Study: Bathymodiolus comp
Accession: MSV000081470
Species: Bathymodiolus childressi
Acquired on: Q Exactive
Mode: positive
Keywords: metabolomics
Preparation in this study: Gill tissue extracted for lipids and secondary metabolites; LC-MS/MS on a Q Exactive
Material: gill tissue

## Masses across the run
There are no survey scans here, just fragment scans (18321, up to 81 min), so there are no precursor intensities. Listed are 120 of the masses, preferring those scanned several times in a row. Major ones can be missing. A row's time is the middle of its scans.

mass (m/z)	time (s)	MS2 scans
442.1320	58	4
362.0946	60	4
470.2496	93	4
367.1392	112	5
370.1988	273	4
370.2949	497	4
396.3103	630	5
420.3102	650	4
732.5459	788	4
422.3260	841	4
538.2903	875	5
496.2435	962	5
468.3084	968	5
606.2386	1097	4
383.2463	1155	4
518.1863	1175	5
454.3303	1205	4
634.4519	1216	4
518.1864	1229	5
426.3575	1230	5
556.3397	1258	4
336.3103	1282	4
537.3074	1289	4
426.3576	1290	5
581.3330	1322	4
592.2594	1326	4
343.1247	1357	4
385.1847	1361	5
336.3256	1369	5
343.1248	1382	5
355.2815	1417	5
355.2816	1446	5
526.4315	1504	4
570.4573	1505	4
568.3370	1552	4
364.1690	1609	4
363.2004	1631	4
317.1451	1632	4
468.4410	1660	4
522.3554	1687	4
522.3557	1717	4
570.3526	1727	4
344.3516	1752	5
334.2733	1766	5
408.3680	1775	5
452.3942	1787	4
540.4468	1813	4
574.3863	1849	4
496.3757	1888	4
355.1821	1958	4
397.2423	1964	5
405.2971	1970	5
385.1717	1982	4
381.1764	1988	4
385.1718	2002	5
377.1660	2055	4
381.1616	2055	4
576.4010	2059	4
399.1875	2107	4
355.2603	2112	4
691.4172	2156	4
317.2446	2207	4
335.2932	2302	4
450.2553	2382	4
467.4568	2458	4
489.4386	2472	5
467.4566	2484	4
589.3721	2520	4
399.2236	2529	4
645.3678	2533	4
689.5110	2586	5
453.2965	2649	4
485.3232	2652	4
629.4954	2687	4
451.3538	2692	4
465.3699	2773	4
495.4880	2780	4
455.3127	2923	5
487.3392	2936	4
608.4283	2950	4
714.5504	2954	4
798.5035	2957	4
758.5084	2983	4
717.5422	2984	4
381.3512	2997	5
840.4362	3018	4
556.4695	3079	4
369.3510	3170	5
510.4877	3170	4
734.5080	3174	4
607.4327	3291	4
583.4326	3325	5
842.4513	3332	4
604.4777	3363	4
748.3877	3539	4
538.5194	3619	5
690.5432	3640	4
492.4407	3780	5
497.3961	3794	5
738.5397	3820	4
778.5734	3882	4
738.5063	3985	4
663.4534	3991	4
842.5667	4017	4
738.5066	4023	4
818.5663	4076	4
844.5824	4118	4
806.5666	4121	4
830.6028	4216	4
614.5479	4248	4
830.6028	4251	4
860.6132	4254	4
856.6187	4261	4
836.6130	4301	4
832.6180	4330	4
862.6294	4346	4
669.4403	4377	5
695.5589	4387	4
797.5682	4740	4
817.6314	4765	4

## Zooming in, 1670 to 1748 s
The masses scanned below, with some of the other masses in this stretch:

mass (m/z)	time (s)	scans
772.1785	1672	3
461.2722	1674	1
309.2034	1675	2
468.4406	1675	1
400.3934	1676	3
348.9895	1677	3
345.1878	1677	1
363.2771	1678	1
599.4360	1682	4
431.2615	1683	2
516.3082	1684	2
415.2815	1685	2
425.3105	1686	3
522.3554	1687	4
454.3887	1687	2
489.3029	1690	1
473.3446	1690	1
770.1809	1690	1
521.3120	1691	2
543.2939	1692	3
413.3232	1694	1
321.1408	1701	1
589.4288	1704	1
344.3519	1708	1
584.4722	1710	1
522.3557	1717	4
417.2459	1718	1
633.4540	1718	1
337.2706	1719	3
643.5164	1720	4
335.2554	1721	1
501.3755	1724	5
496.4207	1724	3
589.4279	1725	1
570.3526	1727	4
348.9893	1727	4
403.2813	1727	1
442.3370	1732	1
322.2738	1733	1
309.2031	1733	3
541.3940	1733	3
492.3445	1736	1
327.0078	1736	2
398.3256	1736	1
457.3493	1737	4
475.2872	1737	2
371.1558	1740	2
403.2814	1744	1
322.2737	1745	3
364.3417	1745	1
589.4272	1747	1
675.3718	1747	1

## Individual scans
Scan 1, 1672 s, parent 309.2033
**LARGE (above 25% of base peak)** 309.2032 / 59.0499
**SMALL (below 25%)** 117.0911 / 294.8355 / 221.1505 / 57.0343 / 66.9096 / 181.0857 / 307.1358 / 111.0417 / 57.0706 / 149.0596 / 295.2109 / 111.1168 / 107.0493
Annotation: Tentatively 2,2,4-Trimethyl-1,3-pentadienol diisobutyrate, CC(C)C(=O)OCC(C)(C)C(OC(=O)C(C)C)C(C)C (C16H30O4, [M+Na]+).
Ranked candidates for C16H30O4 [M+Na]+: 2,2,4-Trimethyl-1,3-pentadienol diisobutyrate, CC(C)C(=O)OCC(C)(C)C(OC(=O)C(C)C)C(C)C, p=52%; other, p=48%
Assigned peaks: 309.2032 precursor; 117.0911 C6H13O2+ loss of C10H17NaO2; 111.0417 C4H8NaO2+ loss of C12H22O2; 59.0499 C3H7O+; 57.0706 C4H9+; 57.0343 C3H5O+

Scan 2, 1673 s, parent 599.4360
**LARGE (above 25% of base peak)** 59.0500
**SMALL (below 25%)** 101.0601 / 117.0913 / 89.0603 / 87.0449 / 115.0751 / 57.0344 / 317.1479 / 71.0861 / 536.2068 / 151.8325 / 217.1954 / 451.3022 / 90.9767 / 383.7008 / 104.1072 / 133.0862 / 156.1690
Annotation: [M+H]+ of C30H62O11; a weak lead is CC(O)COC(C)COC(C)COC(C)COC(C)COCC(C)OCC(C)OCC(C)OCC(C)OCC(C)O or something close to it. Likely class: Organooxygen compounds.
Assigned peaks: 117.0913 C6H13O2+; 115.0751 C6H11O2+; 101.0601 C5H9O2+; 89.0603 C4H9O2+; 87.0449 C4H7O2+; 59.0500 C3H7O+; 57.0344 C3H5O+

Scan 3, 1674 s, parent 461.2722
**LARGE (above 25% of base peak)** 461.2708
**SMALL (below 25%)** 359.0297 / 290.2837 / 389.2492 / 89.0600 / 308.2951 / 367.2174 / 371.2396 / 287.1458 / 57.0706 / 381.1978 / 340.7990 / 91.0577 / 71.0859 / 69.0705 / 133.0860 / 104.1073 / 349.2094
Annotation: Best ion formula, uncertain: C21H42NaO9+. The call may need more than this one scan.

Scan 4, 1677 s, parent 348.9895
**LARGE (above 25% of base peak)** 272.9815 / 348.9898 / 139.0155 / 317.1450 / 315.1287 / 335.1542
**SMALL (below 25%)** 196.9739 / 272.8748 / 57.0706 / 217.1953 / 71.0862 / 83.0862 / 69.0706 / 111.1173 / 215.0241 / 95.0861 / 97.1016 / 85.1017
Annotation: Best ion formula, uncertain: C9H18Cl3NaO4P+.

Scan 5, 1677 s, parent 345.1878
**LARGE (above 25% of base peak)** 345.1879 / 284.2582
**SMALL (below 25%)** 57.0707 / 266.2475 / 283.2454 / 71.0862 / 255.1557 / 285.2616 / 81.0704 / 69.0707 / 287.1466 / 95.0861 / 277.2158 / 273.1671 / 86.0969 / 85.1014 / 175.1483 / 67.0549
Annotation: By mass alone: 95.0861 C7H11+, 81.0704 C6H9+, 71.0862 C5H11+, 69.0707 C5H9+.

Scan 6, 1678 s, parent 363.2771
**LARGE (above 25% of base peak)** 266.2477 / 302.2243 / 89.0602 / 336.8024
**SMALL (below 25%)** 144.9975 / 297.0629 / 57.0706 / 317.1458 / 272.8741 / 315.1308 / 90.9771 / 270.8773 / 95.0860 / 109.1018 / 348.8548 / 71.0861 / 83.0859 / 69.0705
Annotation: By mass alone: 109.1018 C8H13+, 95.0860 C7H11+, 89.0602 C4H9O2+, 83.0859 C6H11+, 71.0861 C5H11+, 69.0705 C5H9+, 57.0706 C4H9+. Often a marker: 89.0602 (polyethylene glycol unit); isomers are possible.

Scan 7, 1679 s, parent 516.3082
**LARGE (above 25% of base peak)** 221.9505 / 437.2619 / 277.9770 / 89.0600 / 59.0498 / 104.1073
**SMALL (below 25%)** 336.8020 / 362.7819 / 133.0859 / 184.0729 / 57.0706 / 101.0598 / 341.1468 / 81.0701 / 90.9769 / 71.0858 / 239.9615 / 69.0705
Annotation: By mass alone: 133.0859 C6H13O3+, 104.1073 C5H14NO+, 101.0598 C5H9O2+, 89.0600 C4H9O2+, 81.0701 C6H9+, 71.0858 C5H11+, 69.0705 C5H9+, 59.0498 C3H7O+. Often a marker: 133.0859 (polyethylene glycol unit), 104.1073 (choline), 89.0600 (polyethylene glycol unit); isomers are possible.

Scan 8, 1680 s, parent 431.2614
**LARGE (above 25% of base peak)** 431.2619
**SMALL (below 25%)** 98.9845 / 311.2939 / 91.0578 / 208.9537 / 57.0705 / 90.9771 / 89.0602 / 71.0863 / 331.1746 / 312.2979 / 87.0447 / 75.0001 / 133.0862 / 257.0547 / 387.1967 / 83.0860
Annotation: Ion C20H40NaO8+, likely [M+Na]+ of C20H40O8; structure open. Likely class: Carboxylic acids and derivatives. Another ion of the same compound would help confirm this.
Assigned peaks: 431.2619 precursor; 331.1746 C14H28NaO7+ loss of C6H12O; 133.0862 C6H13O3+; 89.0602 C4H9O2+; 87.0447 C4H7O2+; 83.0860 C6H11+; 71.0863 C5H11+; 57.0705 C4H9+

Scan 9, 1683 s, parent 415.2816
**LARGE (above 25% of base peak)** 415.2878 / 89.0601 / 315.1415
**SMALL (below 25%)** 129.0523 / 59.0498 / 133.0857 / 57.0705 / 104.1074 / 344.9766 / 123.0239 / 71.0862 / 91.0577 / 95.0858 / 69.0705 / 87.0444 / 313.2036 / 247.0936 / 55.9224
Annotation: Best ion formula, uncertain: C24H40NaO4+. This scan alone may not settle the call.
Assigned peaks: 415.2878 precursor; 129.0523 C4H10NaO3+; 95.0858 C7H11+; 87.0444 C4H7O2+; 71.0862 C5H11+; 69.0705 C5H9+; 59.0498 C3H7O+; 57.0705 C4H9+

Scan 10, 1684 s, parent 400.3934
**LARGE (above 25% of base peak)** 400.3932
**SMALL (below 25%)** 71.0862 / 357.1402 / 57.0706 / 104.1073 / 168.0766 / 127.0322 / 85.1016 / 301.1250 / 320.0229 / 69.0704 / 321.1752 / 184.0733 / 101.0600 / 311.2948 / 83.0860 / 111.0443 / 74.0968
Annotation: By mass alone: 168.0766 C7H10N3O2+, 111.0443 C6H7O2+, 104.1073 C5H14NO+, 101.0600 C5H9O2+, 85.1016 C6H13+, 83.0860 C6H11+, 74.0968 C4H12N+, 71.0862 C5H11+, 69.0704 C5H9+, 57.0706 C4H9+. Often a marker: 104.1073 (choline); isomers are possible.

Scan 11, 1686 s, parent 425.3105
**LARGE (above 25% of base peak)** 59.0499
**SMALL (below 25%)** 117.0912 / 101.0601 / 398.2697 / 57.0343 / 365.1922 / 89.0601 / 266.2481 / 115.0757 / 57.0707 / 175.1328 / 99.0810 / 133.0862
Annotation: Likely PPG (7), CC(O)COC(C)COC(C)COC(C)COC(C)COC(C)COC(C)CO (C21H44O8, [M+H]+).
Ranked candidates for C21H44O8 [M+H]+: PPG (7), CC(O)COC(C)COC(C)COC(C)COC(C)COC(C)COC(C)CO, p=71%; other, p=29%
Assigned peaks: 117.0912 C6H13O2+; 101.0601 C5H9O2+; 89.0601 C4H9O2+; 59.0499 C3H7O+; 57.0343 C3H5O+

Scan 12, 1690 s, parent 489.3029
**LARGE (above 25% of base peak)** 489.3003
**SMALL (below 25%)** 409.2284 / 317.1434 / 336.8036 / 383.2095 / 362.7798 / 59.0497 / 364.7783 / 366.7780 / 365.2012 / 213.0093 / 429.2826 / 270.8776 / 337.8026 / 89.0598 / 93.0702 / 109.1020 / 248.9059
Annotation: By mass alone: 109.1020 C8H13+, 93.0702 C7H9+, 89.0598 C4H9O2+, 59.0497 C3H7O+.

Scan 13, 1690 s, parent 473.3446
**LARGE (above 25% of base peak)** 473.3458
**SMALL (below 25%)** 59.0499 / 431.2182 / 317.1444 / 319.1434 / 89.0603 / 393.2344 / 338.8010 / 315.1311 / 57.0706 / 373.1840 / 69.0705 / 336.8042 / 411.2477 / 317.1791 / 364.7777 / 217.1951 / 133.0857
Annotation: By mass alone: 89.0603 C4H9O2+, 69.0705 C5H9+. Often a marker: 89.0603 (polyethylene glycol unit); isomers are possible.

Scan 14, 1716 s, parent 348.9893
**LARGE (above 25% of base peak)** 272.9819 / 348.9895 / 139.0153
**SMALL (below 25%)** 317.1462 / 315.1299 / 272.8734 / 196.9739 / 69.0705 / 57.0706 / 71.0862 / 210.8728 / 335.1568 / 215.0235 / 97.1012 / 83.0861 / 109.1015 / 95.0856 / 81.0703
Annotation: [M+Na]+ of C9H18Cl3O4P; probably Tris(1-chloro-2-propyl)phosphate, CC(CCl)OP(=O)(OC(C)CCl)OC(C)CCl or a near isomer. Likely class: Organic phosphoric acids and derivatives.
Ranked candidates for C9H18Cl3O4P [M+Na]+: Tris(1-chloro-2-propyl)phosphate, CC(CCl)OP(=O)(OC(C)CCl)OC(C)CCl, p=21%; Tris(3-chloropropyl) phosphate, O=P(OCCCCl)(OCCCCl)OCCCCl, p=4%; other, p=75%
Assigned peaks: 348.9895 precursor; 272.9819 C6H13Cl2NaO4P+ loss of C3H5Cl; 109.1015 C8H13+; 97.1012 C7H13+; 95.0856 C7H11+; 83.0861 C6H11+; 81.0703 C6H9+; 71.0862 C5H11+; 69.0705 C5H9+; 57.0706 C4H9+

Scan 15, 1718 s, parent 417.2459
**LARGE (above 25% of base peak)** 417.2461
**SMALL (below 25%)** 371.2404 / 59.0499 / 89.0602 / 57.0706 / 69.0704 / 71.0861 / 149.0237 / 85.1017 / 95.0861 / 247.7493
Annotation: By mass alone: 95.0861 C7H11+, 89.0602 C4H9O2+, 85.1017 C6H13+, 71.0861 C5H11+, 69.0704 C5H9+, 57.0706 C4H9+. Often a marker: 89.0602 (polyethylene glycol unit); isomers are possible.

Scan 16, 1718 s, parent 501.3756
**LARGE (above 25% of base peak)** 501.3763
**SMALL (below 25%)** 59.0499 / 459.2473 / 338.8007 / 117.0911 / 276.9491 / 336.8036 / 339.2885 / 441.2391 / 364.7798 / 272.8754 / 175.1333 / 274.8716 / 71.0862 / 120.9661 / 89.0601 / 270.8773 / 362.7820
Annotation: Best ion formula, uncertain: C26H54NaO7+. Another ion of the same compound would help confirm this.

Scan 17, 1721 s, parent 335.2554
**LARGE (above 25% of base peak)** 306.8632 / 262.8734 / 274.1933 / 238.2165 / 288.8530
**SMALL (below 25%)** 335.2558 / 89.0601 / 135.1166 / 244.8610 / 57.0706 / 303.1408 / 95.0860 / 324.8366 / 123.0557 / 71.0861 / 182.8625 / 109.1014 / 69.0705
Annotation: By mass alone: 123.0557 C6H7N2O+, 109.1014 C8H13+, 95.0860 C7H11+, 89.0601 C4H9O2+, 71.0861 C5H11+, 69.0705 C5H9+, 57.0706 C4H9+. Often a marker: 89.0601 (polyethylene glycol unit); isomers are possible.

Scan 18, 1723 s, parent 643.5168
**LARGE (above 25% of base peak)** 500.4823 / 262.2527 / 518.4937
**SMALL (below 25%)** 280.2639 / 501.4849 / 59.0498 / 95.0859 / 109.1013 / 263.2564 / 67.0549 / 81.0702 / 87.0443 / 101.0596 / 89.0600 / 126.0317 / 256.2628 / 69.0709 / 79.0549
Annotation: [M+H]+ of C36H71N2O5P; a weak lead is CCCCCCCCCC=CCCC=CC(O)C(COP(=O)(O)CCN)NC(=O)CCCCCCCCCCCCCCC or something close to it. Likely class: Sphingolipids.
Ranked candidates for C36H71N2O5P [M+H]+: CCCCCCCCCC=CCCC=CC(O)C(COP(=O)(O)CCN)NC(=O)CCCCCCCCCCCCCCC, p=38%; other, p=62%
Assigned peaks: 518.4937 C34H64NO2+ loss of C2H8NO3P; 500.4823 C34H62NO+; 280.2639 C18H34NO+; 262.2527 C18H32N+; 109.1013 C8H13+; 101.0596 C5H9O2+; 95.0859 C7H11+; 87.0443 C4H7O2+; 81.0702 C6H9+; 67.0549 C5H7+; 59.0498 C3H7O+

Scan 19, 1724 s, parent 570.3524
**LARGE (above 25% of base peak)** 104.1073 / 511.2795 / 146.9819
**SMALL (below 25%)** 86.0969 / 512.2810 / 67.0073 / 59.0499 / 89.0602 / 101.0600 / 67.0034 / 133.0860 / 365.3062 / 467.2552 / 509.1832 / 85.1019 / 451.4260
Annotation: A weak lead: LPC 20:2, C28H54NO7P, [M+Na]+.
Assigned peaks: 511.2795 C25H45NaO7P+ loss of C3H9N; 146.9819 C2H5NaO4P+; 104.1073 C5H14NO+; 101.0600 C5H9O2+; 86.0969 C5H12N+; 59.0499 C3H7O+

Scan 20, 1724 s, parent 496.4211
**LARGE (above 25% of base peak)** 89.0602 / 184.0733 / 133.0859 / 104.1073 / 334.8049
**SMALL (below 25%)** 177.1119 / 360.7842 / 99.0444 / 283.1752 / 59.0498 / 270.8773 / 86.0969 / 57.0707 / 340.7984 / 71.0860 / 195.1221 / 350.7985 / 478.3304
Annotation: By mass alone: 133.0859 C6H13O3+, 104.1073 C5H14NO+, 99.0444 C5H7O2+, 89.0602 C4H9O2+, 86.0969 C5H12N+, 59.0498 C3H7O+. Often a marker: 133.0859 (polyethylene glycol unit), 104.1073 (choline), 89.0602 (polyethylene glycol unit); isomers are possible.

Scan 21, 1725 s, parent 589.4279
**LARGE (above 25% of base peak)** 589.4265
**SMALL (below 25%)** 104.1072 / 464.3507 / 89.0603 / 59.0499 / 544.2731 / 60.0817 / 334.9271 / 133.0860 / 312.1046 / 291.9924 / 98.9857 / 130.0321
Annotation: By mass alone: 133.0860 C6H13O3+, 104.1072 C5H14NO+, 89.0603 C4H9O2+, 59.0499 C3H7O+. Often a marker: 104.1072 (choline); isomers are possible.

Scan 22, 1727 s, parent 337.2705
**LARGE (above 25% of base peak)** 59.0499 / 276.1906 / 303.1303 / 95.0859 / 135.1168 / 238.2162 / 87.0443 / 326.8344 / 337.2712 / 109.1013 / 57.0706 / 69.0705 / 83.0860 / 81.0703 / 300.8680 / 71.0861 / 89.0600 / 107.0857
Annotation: By mass alone: 135.1168 C10H15+, 109.1013 C8H13+, 107.0857 C8H11+, 95.0859 C7H11+, 89.0600 C4H9O2+, 87.0443 C4H7O2+, 83.0860 C6H11+, 81.0703 C6H9+, 71.0861 C5H11+, 69.0705 C5H9+, 57.0706 C4H9+. Often a marker: 89.0600 (polyethylene glycol unit); isomers are possible.

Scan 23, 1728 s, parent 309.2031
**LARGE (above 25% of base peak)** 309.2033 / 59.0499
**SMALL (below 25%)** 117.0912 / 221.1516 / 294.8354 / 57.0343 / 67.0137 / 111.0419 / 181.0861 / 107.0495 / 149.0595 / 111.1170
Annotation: Tentatively 2,2,4-Trimethyl-1,3-pentadienol diisobutyrate, CC(C)C(=O)OCC(C)(C)C(OC(=O)C(C)C)C(C)C (C16H30O4, [M+Na]+).
Ranked candidates for C16H30O4 [M+Na]+: 2,2,4-Trimethyl-1,3-pentadienol diisobutyrate, CC(C)C(=O)OCC(C)(C)C(OC(=O)C(C)C)C(C)C, p=52%; other, p=48%
Assigned peaks: 309.2033 precursor; 221.1516 C12H22NaO2+ loss of C4H8O2; 117.0912 C6H13O2+ loss of C10H17NaO2; 111.0419 C4H8NaO2+ loss of C12H22O2; 59.0499 C3H7O+; 57.0343 C3H5O+

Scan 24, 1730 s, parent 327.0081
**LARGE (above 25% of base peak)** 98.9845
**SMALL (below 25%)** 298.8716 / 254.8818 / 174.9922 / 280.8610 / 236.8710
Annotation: Best ion formula, uncertain: C9H19Cl3O4P+. Likely class: Organic phosphoric acids and derivatives.
Ranked candidates for C9H18Cl3O4P [M+H]+: Tris(1-chloro-2-propyl)phosphate, CC(CCl)OP(=O)(OC(C)CCl)OC(C)CCl, p=22%; other, p=78%

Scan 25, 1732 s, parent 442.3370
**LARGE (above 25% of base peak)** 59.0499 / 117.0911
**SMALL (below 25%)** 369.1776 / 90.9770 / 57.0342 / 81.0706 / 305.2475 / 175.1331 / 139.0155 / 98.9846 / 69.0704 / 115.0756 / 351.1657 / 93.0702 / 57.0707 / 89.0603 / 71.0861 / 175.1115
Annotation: [M+NH4]+ of C21H44O8; probably PPG (7), CC(O)COC(C)COC(C)COC(C)COC(C)COC(C)COC(C)CO or a near isomer. Likely class: Organooxygen compounds.
Ranked candidates for C21H44O8 [M+NH4]+: PPG (7), CC(O)COC(C)COC(C)COC(C)COC(C)COC(C)COC(C)CO, p=33%; CC(O)COCC(C)OCC(C)OCC(C)OCC(C)OCC(C)OCC(C)O, p=6%; other, p=61%
Assigned peaks: 175.1331 C9H19O3+; 117.0911 C6H13O2+; 81.0706 C6H9+; 59.0499 C3H7O+; 57.0342 C3H5O+

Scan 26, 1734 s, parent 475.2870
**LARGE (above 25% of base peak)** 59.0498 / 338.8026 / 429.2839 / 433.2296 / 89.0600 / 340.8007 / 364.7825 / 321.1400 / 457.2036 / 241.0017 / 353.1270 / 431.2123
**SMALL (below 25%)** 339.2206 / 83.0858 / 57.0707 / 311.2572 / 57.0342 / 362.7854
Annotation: Losses from the precursor: CH2O2 to 429.2839. By mass alone: 89.0600 C4H9O2+, 83.0858 C6H11+, 59.0498 C3H7O+, 57.0342 C3H5O+. Often a marker: 89.0600 (polyethylene glycol unit); isomers are possible.

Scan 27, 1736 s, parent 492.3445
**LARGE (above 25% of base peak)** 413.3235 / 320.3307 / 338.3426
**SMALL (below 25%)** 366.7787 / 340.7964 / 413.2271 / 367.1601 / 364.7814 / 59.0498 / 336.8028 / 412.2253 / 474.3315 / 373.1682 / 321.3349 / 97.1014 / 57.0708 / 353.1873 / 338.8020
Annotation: Ion formula C25H51NO6P+; adduct and structure open.

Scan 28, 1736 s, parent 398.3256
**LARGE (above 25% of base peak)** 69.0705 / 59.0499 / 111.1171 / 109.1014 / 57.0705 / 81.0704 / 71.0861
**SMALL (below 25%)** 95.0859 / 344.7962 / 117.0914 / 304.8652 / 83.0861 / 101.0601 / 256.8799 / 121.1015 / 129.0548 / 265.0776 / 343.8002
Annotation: A weak lead: MG 20:3, C23H40O4, [M+NH4]+.
Assigned peaks: 129.0548 C6H9O3+; 121.1015 C9H13+; 117.0914 C6H13O2+; 111.1171 C8H15+; 109.1014 C8H13+; 101.0601 C5H9O2+; 95.0859 C7H11+; 83.0861 C6H11+; 81.0704 C6H9+; 71.0861 C5H11+; 69.0705 C5H9+; 59.0499 C3H7O+; 57.0705 C4H9+

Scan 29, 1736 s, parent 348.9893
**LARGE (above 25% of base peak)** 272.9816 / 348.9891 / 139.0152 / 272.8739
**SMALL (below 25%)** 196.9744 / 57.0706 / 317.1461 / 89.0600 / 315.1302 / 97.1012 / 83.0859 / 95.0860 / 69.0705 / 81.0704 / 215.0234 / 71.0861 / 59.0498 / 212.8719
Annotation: Ion formula C9H18Cl3NaO4P+; adduct and structure open.

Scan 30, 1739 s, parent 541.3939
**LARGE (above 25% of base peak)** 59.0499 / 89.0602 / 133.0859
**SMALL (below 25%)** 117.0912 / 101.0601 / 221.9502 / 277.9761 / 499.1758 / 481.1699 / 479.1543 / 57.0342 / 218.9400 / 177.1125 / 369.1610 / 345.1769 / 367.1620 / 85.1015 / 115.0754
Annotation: [M+H]+ of C27H56O10; probably PPG (9), CC(O)COC(C)COC(C)COC(C)COC(C)COC(C)COC(C)COC(C)COC(C)CO or a near isomer. Likely class: Organooxygen compounds.
Ranked candidates for C27H56O10 [M+H]+: PPG (9), CC(O)COC(C)COC(C)COC(C)COC(C)COC(C)COC(C)COC(C)COC(C)CO, p=49%; other, p=51%
Assigned peaks: 177.1125 C8H17O4+; 133.0859 C6H13O3+; 117.0912 C6H13O2+; 101.0601 C5H9O2+; 89.0602 C4H9O2+; 59.0499 C3H7O+; 57.0342 C3H5O+

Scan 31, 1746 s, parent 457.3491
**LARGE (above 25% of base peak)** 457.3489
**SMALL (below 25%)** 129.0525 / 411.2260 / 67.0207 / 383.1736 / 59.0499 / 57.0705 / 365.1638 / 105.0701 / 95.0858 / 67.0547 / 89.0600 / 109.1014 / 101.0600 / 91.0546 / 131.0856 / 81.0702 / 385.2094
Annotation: By mass alone: 131.0856 C10H11+, 109.1014 C8H13+, 105.0701 C8H9+, 101.0600 C5H9O2+, 95.0858 C7H11+, 91.0546 C7H7+, 89.0600 C4H9O2+, 81.0702 C6H9+, 67.0547 C5H7+, 59.0499 C3H7O+, 57.0705 C4H9+. Often a marker: 89.0600 (polyethylene glycol unit); isomers are possible.

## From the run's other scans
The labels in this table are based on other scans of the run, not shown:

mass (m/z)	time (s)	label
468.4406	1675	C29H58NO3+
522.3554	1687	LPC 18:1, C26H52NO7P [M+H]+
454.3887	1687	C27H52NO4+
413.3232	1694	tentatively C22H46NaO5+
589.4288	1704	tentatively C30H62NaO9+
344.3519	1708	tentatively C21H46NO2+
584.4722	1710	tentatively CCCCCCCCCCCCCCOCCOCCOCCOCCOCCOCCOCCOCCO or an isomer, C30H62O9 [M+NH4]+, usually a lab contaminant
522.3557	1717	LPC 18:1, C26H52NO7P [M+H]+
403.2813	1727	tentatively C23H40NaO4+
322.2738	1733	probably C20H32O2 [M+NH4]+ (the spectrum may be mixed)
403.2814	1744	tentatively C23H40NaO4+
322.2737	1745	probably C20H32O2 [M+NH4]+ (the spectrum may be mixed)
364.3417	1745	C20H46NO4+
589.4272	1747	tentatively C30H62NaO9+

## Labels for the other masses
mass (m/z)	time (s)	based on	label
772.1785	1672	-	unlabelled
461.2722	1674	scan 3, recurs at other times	tentatively C21H42NaO9+ (perhaps background, or a peak's tail)
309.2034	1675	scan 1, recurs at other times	tentatively 2,2,4-Trimethyl-1,3-pentadienol diisobutyrate, C16H30O4 [M+Na]+, usually a lab contaminant (perhaps background, or a peak's tail)
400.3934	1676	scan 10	unlabelled
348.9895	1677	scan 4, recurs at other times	tentatively C9H18Cl3NaO4P+ (perhaps background, or a peak's tail)
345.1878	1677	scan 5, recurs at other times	unlabelled (perhaps background, or a peak's tail)
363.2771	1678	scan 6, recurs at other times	unlabelled (perhaps background, or a peak's tail)
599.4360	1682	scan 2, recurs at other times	tentatively CC(O)COC(C)COC(C)COC(C)COC(C)COCC(C)OCC(C)OCC(C)OCC(C)OCC(C)O or an isomer, C30H62O11 [M+H]+, usually a lab contaminant (perhaps background, or a peak's tail)
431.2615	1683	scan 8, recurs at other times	probably C20H40O8 [M+Na]+ (perhaps background, or a peak's tail)
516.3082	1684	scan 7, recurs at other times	unlabelled (perhaps background, or a peak's tail)
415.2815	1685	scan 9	tentatively C24H40NaO4+
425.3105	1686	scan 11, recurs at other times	likely PPG (7), C21H44O8 [M+H]+, usually a lab contaminant (perhaps background, or a peak's tail)
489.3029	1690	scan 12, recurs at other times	unlabelled (perhaps background, or a peak's tail)
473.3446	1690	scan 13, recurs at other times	unlabelled (perhaps background, or a peak's tail)
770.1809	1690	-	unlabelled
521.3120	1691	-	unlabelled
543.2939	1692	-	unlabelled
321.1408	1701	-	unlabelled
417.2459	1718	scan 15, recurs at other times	unlabelled (perhaps background, or a peak's tail)
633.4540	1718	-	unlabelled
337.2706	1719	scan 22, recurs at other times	unlabelled (perhaps background, or a peak's tail)
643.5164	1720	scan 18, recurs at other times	tentatively CCCCCCCCCC=CCCC=CC(O)C(COP(=O)(O)CCN)NC(=O)CCCCCCCCCCCCCCC or an isomer, C36H71N2O5P [M+H]+ (perhaps background, or a peak's tail)
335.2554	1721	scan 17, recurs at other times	unlabelled (perhaps background, or a peak's tail)
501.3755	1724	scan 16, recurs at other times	tentatively C26H54NaO7+ (perhaps background, or a peak's tail)
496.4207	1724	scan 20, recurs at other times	unlabelled (perhaps background, or a peak's tail)
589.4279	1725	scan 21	unlabelled
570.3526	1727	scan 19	tentatively LPC 20:2, C28H54NO7P [M+Na]+
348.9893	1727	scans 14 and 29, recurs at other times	likely Tris(1-chloro-2-propyl)phosphate or an isomer, C9H18Cl3O4P [M+Na]+, usually a lab contaminant (perhaps background, or a peak's tail)
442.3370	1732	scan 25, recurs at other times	likely PPG (7) or an isomer, C21H44O8 [M+NH4]+, usually a lab contaminant (perhaps background, or a peak's tail)
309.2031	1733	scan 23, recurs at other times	tentatively 2,2,4-Trimethyl-1,3-pentadienol diisobutyrate, C16H30O4 [M+Na]+, usually a lab contaminant (perhaps background, or a peak's tail)
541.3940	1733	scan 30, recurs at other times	likely PPG (9) or an isomer, C27H56O10 [M+H]+, usually a lab contaminant (perhaps background, or a peak's tail)
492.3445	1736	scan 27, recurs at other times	probably C25H51NO6P+ (perhaps background, or a peak's tail)
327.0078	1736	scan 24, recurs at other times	tentatively C9H19Cl3O4P+ (perhaps background, or a peak's tail)
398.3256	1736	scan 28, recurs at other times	tentatively MG 20:3, C23H40O4 [M+NH4]+ (perhaps background, or a peak's tail)
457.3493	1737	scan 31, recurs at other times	unlabelled (perhaps background, or a peak's tail)
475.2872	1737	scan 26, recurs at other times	unlabelled (perhaps background, or a peak's tail)
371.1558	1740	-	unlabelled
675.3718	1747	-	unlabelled